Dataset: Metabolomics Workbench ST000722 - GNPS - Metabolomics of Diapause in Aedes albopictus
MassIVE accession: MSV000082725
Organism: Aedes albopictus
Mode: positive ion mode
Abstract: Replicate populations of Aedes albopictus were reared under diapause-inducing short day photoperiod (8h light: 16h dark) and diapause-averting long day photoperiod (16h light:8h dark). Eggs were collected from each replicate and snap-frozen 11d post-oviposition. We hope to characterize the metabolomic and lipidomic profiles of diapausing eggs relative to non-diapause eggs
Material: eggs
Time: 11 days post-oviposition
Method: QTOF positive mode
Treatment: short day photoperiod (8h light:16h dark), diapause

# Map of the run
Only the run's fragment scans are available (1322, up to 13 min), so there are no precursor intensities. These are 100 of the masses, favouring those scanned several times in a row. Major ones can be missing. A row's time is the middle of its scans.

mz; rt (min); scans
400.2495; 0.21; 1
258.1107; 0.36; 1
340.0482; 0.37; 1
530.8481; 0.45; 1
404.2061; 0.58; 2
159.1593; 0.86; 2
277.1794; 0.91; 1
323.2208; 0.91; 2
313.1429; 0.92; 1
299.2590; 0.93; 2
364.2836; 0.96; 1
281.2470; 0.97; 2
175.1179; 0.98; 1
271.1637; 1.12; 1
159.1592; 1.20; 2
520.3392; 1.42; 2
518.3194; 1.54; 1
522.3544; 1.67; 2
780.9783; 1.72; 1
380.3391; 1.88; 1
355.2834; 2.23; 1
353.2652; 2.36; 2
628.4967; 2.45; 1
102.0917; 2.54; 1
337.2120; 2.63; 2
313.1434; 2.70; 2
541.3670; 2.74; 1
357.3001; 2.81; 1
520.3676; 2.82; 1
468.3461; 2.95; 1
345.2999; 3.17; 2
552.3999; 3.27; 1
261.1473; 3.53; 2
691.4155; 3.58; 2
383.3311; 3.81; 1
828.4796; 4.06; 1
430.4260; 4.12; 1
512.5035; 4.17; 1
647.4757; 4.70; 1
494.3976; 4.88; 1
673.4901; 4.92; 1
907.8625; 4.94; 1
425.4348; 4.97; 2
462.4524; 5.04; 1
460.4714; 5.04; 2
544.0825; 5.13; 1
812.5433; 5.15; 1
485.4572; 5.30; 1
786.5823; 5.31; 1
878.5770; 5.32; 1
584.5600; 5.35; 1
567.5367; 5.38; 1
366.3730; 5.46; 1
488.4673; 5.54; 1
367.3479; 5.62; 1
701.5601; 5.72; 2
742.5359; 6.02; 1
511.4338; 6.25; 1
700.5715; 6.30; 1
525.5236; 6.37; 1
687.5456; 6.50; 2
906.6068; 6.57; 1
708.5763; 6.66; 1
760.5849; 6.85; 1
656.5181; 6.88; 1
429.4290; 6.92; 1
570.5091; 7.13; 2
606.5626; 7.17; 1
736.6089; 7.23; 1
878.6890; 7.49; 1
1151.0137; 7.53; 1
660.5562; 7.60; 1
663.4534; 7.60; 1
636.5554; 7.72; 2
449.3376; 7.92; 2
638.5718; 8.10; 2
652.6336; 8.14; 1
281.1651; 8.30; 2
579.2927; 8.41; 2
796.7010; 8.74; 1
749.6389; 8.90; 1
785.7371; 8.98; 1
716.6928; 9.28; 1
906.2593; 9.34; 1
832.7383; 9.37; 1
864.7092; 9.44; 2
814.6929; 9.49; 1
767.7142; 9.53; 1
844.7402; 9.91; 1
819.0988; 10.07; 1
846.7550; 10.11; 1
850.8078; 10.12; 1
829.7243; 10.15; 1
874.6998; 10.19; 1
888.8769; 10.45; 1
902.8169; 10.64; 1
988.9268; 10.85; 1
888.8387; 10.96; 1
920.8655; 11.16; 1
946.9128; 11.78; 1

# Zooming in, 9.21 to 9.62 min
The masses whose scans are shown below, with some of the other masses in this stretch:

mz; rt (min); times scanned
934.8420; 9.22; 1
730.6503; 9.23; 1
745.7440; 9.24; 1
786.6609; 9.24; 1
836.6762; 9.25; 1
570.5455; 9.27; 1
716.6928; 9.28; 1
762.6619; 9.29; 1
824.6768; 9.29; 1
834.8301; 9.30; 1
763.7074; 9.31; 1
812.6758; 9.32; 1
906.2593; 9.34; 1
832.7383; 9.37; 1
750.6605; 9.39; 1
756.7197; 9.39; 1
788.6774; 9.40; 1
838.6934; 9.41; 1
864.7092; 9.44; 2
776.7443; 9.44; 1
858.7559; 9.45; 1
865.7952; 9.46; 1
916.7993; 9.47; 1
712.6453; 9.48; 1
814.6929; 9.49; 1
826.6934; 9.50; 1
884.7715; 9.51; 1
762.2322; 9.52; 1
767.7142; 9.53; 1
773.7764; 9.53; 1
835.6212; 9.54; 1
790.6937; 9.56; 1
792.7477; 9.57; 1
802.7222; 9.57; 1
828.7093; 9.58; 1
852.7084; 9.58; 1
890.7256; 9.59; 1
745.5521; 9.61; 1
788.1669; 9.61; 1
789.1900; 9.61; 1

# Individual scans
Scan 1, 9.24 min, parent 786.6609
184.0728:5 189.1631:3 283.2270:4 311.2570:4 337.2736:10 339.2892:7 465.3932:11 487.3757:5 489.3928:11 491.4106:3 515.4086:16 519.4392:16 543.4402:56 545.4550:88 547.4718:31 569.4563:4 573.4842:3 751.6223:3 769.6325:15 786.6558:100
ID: [M+NH4]+ of TG 46:5, C49H84O6 (rule-based lipid annotation).
Annotated peaks: 311.2570 C19H35O3+; 337.2736 C21H37O3+; 339.2892 C21H39O3+; 465.3932 C29H53O4+; 487.3757 C31H51O4+; 489.3928 C31H53O4+; 515.4086 C33H55O4+; 519.4392 C33H59O4+; 543.4402 C35H59O4+; 545.4550 C35H61O4+; 547.4718 C35H63O4+; 569.4563 C37H61O4+; 769.6325 C49H85O6+ (loss of NH3); 786.6558 C49H88NO6+ precursor

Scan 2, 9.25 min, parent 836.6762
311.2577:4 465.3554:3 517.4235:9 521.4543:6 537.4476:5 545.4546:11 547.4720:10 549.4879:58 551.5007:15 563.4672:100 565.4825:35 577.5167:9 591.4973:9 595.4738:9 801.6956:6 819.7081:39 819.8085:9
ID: Best ion formula, uncertain: C53H90NO6+.
Annotated peaks: 517.4235 C33H57O4+; 521.4543 C33H61O4+; 537.4476 C33H61O5+; 545.4546 C35H61O4+; 547.4720 C35H63O4+; 549.4879 C35H65O4+; 551.5007 C35H67O4+; 563.4672 C35H63O5+; 565.4825 C35H65O5+; 577.5167 C37H69O4+; 591.4973 C37H67O5+; 595.4738 C39H63O4+

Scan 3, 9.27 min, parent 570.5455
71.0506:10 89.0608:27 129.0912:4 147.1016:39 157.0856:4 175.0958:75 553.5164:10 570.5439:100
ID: Neutral losses: NH3 to 553.5164. By mass alone: 147.1016 C7H15O3+, 129.0912 C7H13O2+.

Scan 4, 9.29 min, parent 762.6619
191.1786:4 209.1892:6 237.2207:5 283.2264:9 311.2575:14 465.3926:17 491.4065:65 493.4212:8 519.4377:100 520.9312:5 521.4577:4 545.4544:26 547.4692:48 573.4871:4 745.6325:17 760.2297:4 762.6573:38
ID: Level 3: TG 44:3 | C47H84O6 | [M+NH4]+. Sum composition; the individual chains are not resolved.
Annotated peaks: 191.1786 C14H23+; 209.1892 C14H25O+; 237.2207 C16H29O+; 283.2264 C17H31O3+; 311.2575 C19H35O3+; 465.3926 C29H53O4+; 491.4065 C31H55O4+; 519.4377 C33H59O4+; 545.4544 C35H61O4+; 547.4692 C35H63O4+; 573.4871 C37H65O4+; 745.6325 C47H85O6+ (loss of NH3); 762.6573 C47H88NO6+ precursor

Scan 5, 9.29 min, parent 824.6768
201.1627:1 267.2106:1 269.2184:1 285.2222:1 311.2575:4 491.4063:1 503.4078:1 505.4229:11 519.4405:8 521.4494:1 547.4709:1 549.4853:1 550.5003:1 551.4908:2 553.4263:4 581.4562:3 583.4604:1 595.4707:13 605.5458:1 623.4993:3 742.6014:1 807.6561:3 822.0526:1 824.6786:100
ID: Lipid: TG 49:7 (C52H86O6, [M+NH4]+). Only the total of carbons and double bonds is known.
Annotated peaks: 201.1627 C15H21+; 267.2106 C20H27+; 285.2222 C20H29O+; 311.2575 C19H35O3+; 491.4063 C31H55O4+; 503.4078 C32H55O4+; 505.4229 C32H57O4+; 519.4405 C33H59O4+; 547.4709 C35H63O4+; 549.4853 C35H65O4+; 550.5003 C38H64NO+; 553.4263 C36H57O4+; 581.4562 C38H61O4+; 595.4707 C39H63O4+; 605.5458 C39H73O4+; 623.4993 C41H67O4+; 742.6014 C46H80NO6+ (loss of C6H10); 824.6786 C52H90NO6+ precursor

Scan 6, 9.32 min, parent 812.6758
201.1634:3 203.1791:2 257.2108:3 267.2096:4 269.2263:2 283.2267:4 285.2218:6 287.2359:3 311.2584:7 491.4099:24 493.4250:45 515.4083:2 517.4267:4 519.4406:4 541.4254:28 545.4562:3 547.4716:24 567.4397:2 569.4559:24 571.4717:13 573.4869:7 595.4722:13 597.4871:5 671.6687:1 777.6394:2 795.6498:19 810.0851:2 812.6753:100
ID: Level 3: TG 48:6 | C51H86O6 | [M+NH4]+. Sum composition; the individual chains are not resolved.
Annotated peaks: 201.1634 C15H21+; 203.1791 C15H23+; 257.2108 C15H29O3+; 267.2096 C20H27+; 269.2263 C20H29+; 283.2267 C17H31O3+; 285.2218 C20H29O+; 287.2359 C20H31O+; 311.2584 C19H35O3+; 491.4099 C31H55O4+; 493.4250 C31H57O4+; 517.4267 C33H57O4+; 519.4406 C33H59O4+; 541.4254 C35H57O4+; 545.4562 C35H61O4+; 547.4716 C35H63O4+; 567.4397 C37H59O4+; 569.4559 C37H61O4+; 571.4717 C37H63O4+; 573.4869 C37H65O4+; 595.4722 C39H63O4+; 597.4871 C39H65O4+; 777.6394 C51H85O5+ (loss of H2O + NH3); 795.6498 C51H87O6+ (loss of NH3); 812.6753 C51H90NO6+ precursor

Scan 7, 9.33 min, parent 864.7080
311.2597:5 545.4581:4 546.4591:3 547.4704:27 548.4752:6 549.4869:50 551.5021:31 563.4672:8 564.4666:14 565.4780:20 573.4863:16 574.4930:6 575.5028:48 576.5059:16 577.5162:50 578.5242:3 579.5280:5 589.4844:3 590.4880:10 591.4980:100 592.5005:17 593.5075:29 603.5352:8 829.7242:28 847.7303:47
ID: C55H94NO6+; most likely C55H90O6 as [M+NH4]+. No structure assigned. Confidence 0.92. Likely class: Glycerolipids.
Annotated peaks: 547.4704 C35H63O4+; 549.4869 C35H65O4+; 551.5021 C35H67O4+; 563.4672 C35H63O5+; 573.4863 C37H65O4+; 575.5028 C37H67O4+; 577.5162 C37H69O4+; 590.4880 C37H66O5+•; 591.4980 C37H67O5+; 603.5352 C39H71O4+

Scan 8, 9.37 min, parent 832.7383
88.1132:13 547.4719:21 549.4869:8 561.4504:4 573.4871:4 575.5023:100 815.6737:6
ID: Composition C52H98NO6+; not identified further. Confidence 0.96. Likely class: Glycerolipids.
Annotated peaks: 547.4719 C35H63O4+; 549.4869 C35H65O4+; 561.4504 C35H61O5+; 573.4871 C37H65O4+; 575.5023 C37H67O4+

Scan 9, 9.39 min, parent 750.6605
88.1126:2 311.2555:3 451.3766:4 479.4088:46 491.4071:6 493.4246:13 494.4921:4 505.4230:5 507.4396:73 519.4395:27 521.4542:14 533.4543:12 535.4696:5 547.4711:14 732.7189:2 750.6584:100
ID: triacylglycerol; TG 43:2; C46H84O6; [M+NH4]+.
Annotated peaks: 451.3766 C28H51O4+; 479.4088 C30H55O4+; 491.4071 C31H55O4+; 493.4246 C31H57O4+; 494.4921 C32H64NO2+; 505.4230 C32H57O4+; 507.4396 C32H59O4+; 519.4395 C33H59O4+; 521.4542 C33H61O4+; 533.4543 C34H61O4+; 535.4696 C34H63O4+; 547.4711 C35H63O4+; 750.6584 C46H88NO6+ precursor

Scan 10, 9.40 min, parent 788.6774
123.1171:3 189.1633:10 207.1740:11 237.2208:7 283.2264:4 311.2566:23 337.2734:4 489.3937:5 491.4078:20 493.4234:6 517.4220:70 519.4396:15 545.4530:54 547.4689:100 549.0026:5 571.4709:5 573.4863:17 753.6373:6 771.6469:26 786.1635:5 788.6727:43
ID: [M+NH4]+ of TG 46:4, C49H86O6 (rule-based lipid annotation). Sum composition; the individual chains are not resolved.
Annotated peaks: 189.1633 C14H21+; 207.1740 C14H23O+; 237.2208 C16H29O+; 311.2566 C19H35O3+; 337.2734 C21H37O3+; 489.3937 C31H53O4+; 491.4078 C31H55O4+; 493.4234 C31H57O4+; 517.4220 C33H57O4+; 519.4396 C33H59O4+; 545.4530 C35H61O4+; 547.4689 C35H63O4+; 571.4709 C37H63O4+; 573.4863 C37H65O4+; 753.6373 C49H85O5+ (loss of H2O + NH3); 771.6469 C49H87O6+ (loss of NH3); 788.6727 C49H90NO6+ precursor

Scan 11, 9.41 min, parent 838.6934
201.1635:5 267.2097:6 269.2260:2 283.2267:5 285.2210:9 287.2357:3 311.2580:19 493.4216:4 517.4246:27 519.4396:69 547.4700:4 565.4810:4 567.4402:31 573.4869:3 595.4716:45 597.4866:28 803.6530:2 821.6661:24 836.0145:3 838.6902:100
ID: triacylglycerol; TG 50:7; C53H88O6; [M+NH4]+. Only the total of carbons and double bonds is known.
Annotated peaks: 201.1635 C15H21+; 267.2097 C20H27+; 283.2267 C17H31O3+; 285.2210 C20H29O+; 287.2357 C20H31O+; 311.2580 C19H35O3+; 493.4216 C31H57O4+; 517.4246 C33H57O4+; 519.4396 C33H59O4+; 547.4700 C35H63O4+; 565.4810 C35H65O5+; 567.4402 C37H59O4+; 573.4869 C37H65O4+; 595.4716 C39H63O4+; 597.4866 C39H65O4+; 821.6661 C53H89O6+ (loss of NH3); 838.6902 C53H92NO6+ precursor

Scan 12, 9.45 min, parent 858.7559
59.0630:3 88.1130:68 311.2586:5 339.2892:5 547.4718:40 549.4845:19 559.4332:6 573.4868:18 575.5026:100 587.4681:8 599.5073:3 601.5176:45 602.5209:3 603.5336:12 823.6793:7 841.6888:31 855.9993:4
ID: Composition C54H100NO6+; not identified further. Confidence 0.98.
Annotated peaks: 311.2586 C19H35O3+; 339.2892 C21H39O3+; 547.4718 C35H63O4+; 549.4845 C35H65O4+; 559.4332 C35H59O5+; 573.4868 C37H65O4+; 575.5026 C37H67O4+; 587.4681 C37H63O5+; 601.5176 C39H69O4+; 603.5336 C39H71O4+

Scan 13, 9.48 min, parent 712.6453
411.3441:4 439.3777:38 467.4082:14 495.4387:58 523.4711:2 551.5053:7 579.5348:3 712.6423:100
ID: triacylglycerol; TG 40:0; C43H82O6; [M+NH4]+.
Annotated peaks: 411.3441 C25H47O4+; 439.3777 C27H51O4+; 467.4082 C29H55O4+; 495.4387 C31H59O4+; 551.5053 C35H67O4+; 579.5348 C37H71O4+; 712.6423 C43H86NO6+ precursor

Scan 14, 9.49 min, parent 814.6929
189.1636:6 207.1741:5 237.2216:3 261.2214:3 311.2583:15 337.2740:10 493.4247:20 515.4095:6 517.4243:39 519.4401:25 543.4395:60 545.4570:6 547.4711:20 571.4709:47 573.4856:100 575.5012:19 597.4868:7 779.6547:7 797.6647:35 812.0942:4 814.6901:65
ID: Lipid: TG 48:5 (C51H88O6, [M+NH4]+).
Annotated peaks: 189.1636 C14H21+; 207.1741 C14H23O+; 311.2583 C19H35O3+; 337.2740 C21H37O3+; 493.4247 C31H57O4+; 515.4095 C33H55O4+; 517.4243 C33H57O4+; 519.4401 C33H59O4+; 543.4395 C35H59O4+; 545.4570 C35H61O4+; 547.4711 C35H63O4+; 571.4709 C37H63O4+; 573.4856 C37H65O4+; 575.5012 C37H67O4+; 597.4868 C39H65O4+; 779.6547 C51H87O5+ (loss of H2O + NH3); 797.6647 C51H89O6+ (loss of NH3); 814.6901 C51H92NO6+ precursor

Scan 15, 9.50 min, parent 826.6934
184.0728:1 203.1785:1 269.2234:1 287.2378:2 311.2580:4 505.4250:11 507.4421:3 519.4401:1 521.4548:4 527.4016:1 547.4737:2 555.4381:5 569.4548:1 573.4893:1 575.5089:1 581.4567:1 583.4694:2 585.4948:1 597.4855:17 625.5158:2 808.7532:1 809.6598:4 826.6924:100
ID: Level 3: TG 49:6 | C52H88O6 | [M+NH4]+.
Annotated peaks: 203.1785 C15H23+; 287.2378 C20H31O+; 311.2580 C19H35O3+; 505.4250 C32H57O4+; 507.4421 C32H59O4+; 519.4401 C33H59O4+; 521.4548 C33H61O4+; 555.4381 C36H59O4+; 569.4548 C37H61O4+; 573.4893 C37H65O4+; 581.4567 C38H61O4+; 583.4694 C38H63O4+; 597.4855 C39H65O4+; 625.5158 C41H69O4+; 809.6598 C52H89O6+ (loss of NH3); 826.6924 C52H92NO6+ precursor

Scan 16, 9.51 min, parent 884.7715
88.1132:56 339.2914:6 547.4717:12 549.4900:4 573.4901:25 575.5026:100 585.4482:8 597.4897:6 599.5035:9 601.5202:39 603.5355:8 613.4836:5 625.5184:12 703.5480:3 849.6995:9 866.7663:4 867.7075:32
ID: Composition C56H102NO6+; not identified further. Confidence 0.99. Likely class: Glycerolipids.
Annotated peaks: 547.4717 C35H63O4+; 573.4901 C37H65O4+; 575.5026 C37H67O4+; 585.4482 C37H61O5+; 597.4897 C39H65O4+; 599.5035 C39H67O4+; 601.5202 C39H69O4+; 603.5355 C39H71O4+; 613.4836 C39H65O5+; 625.5184 C41H69O4+

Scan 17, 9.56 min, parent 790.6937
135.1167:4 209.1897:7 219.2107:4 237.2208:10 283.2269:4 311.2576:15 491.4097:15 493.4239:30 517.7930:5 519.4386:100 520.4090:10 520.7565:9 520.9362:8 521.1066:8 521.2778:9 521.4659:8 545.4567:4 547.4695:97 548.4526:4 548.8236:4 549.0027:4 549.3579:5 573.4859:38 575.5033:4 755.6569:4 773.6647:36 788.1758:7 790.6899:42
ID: triacylglycerol; TG 46:3; C49H88O6; [M+NH4]+.
Annotated peaks: 209.1897 C14H25O+; 219.2107 C16H27+; 237.2208 C16H29O+; 311.2576 C19H35O3+; 491.4097 C31H55O4+; 493.4239 C31H57O4+; 519.4386 C33H59O4+; 547.4695 C35H63O4+; 573.4859 C37H65O4+; 575.5033 C37H67O4+; 773.6647 C49H89O6+ (loss of NH3); 790.6899 C49H92NO6+ precursor

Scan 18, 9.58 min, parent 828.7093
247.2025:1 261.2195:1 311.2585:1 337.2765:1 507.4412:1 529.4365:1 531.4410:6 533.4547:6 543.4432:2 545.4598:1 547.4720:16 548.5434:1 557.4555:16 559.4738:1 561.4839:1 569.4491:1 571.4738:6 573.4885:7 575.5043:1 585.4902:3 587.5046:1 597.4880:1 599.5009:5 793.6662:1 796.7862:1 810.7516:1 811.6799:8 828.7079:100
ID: triacylglycerol; TG 49:5; C52H90O6; [M+NH4]+. Sum composition; the individual chains are not resolved.
Annotated peaks: 311.2585 C19H35O3+; 507.4412 C32H59O4+; 531.4410 C34H59O4+; 533.4547 C34H61O4+; 543.4432 C35H59O4+; 547.4720 C35H63O4+; 557.4555 C36H61O4+; 559.4738 C36H63O4+; 561.4839 C36H65O4+; 571.4738 C37H63O4+; 573.4885 C37H65O4+; 575.5043 C37H67O4+; 585.4902 C38H65O4+; 587.5046 C38H67O4+; 597.4880 C39H65O4+; 599.5009 C39H67O4+; 793.6662 C52H89O5+ (loss of H2O + NH3); 811.6799 C52H91O6+ (loss of NH3); 828.7079 C52H94NO6+ precursor

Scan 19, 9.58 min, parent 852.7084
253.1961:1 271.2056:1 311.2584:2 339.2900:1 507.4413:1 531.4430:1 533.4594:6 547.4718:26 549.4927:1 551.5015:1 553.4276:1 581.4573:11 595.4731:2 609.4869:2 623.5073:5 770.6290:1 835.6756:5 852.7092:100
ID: Composition C54H94NO6+; not identified further. Confidence 0.92. Likely class: Glycerolipids.
Annotated peaks: 271.2056 C19H27O+; 311.2584 C19H35O3+; 507.4413 C32H59O4+; 533.4594 C37H59NO+•; 547.4718 C35H63O4+; 553.4276 C36H57O4+; 581.4573 C38H61O4+; 595.4731 C39H63O4+; 609.4869 C40H65O4+; 623.5073 C37H69NO6+•; 770.6290 C48H84NO6+ (loss of C6H10); 835.6756 C54H91O6+ (loss of NH3); 852.7092 C54H94NO6+ precursor

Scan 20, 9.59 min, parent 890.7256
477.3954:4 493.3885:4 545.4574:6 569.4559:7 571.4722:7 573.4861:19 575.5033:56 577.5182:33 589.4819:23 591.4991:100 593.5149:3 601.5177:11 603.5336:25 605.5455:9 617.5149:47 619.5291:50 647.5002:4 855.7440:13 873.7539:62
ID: Best ion formula, uncertain: C57H96NO6+.
Annotated peaks: 493.3885 C30H53O5+; 545.4574 C35H61O4+; 569.4559 C37H61O4+; 571.4722 C37H63O4+; 573.4861 C37H65O4+; 575.5033 C37H67O4+; 577.5182 C37H69O4+; 589.4819 C37H65O5+; 591.4991 C37H67O5+; 601.5177 C39H69O4+; 603.5336 C39H71O4+; 617.5149 C39H69O5+; 619.5291 C39H71O5+

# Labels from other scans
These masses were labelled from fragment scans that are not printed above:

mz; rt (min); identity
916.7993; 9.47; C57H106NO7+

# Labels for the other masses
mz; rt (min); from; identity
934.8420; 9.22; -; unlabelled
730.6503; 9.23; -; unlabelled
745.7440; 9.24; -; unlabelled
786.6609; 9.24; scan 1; TG 46:5, C49H84O6 [M+NH4]+
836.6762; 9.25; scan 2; tentatively C53H90NO6+
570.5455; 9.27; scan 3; unlabelled
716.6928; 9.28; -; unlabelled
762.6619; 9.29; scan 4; TG 44:3, C47H84O6 [M+NH4]+
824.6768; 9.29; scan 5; TG 49:7, C52H86O6 [M+NH4]+
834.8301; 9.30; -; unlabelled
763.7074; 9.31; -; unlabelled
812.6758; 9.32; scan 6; TG 48:6, C51H86O6 [M+NH4]+
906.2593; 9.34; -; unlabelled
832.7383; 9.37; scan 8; C52H98NO6+
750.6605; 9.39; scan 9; TG 43:2, C46H84O6 [M+NH4]+
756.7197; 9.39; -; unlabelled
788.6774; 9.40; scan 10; TG 46:4, C49H86O6 [M+NH4]+
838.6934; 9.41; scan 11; TG 50:7, C53H88O6 [M+NH4]+
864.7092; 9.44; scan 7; probably C55H90O6 [M+NH4]+
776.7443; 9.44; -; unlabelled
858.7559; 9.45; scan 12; C54H100NO6+
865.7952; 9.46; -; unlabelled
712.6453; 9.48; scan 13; TG 40:0, C43H82O6 [M+NH4]+
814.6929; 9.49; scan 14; TG 48:5, C51H88O6 [M+NH4]+
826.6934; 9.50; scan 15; TG 49:6, C52H88O6 [M+NH4]+
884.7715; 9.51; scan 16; C56H102NO6+
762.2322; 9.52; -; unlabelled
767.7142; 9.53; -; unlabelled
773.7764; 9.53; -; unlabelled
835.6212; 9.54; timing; probably [M+K]+ of the molecule that gives 814.6929 (TG 48:5)
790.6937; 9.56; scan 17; TG 46:3, C49H88O6 [M+NH4]+
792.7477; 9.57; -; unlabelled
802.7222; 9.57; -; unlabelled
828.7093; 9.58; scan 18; TG 49:5, C52H90O6 [M+NH4]+
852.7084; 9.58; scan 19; C54H94NO6+
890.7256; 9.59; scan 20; tentatively C57H96NO6+
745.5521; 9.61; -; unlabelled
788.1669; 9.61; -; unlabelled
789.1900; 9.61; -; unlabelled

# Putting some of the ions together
- At 9.49 min, 2 masses probably come from one molecule, TG 48:5 (C51H88O6): 814.6929 [M+NH4]+ and 835.6212 [M+K]+.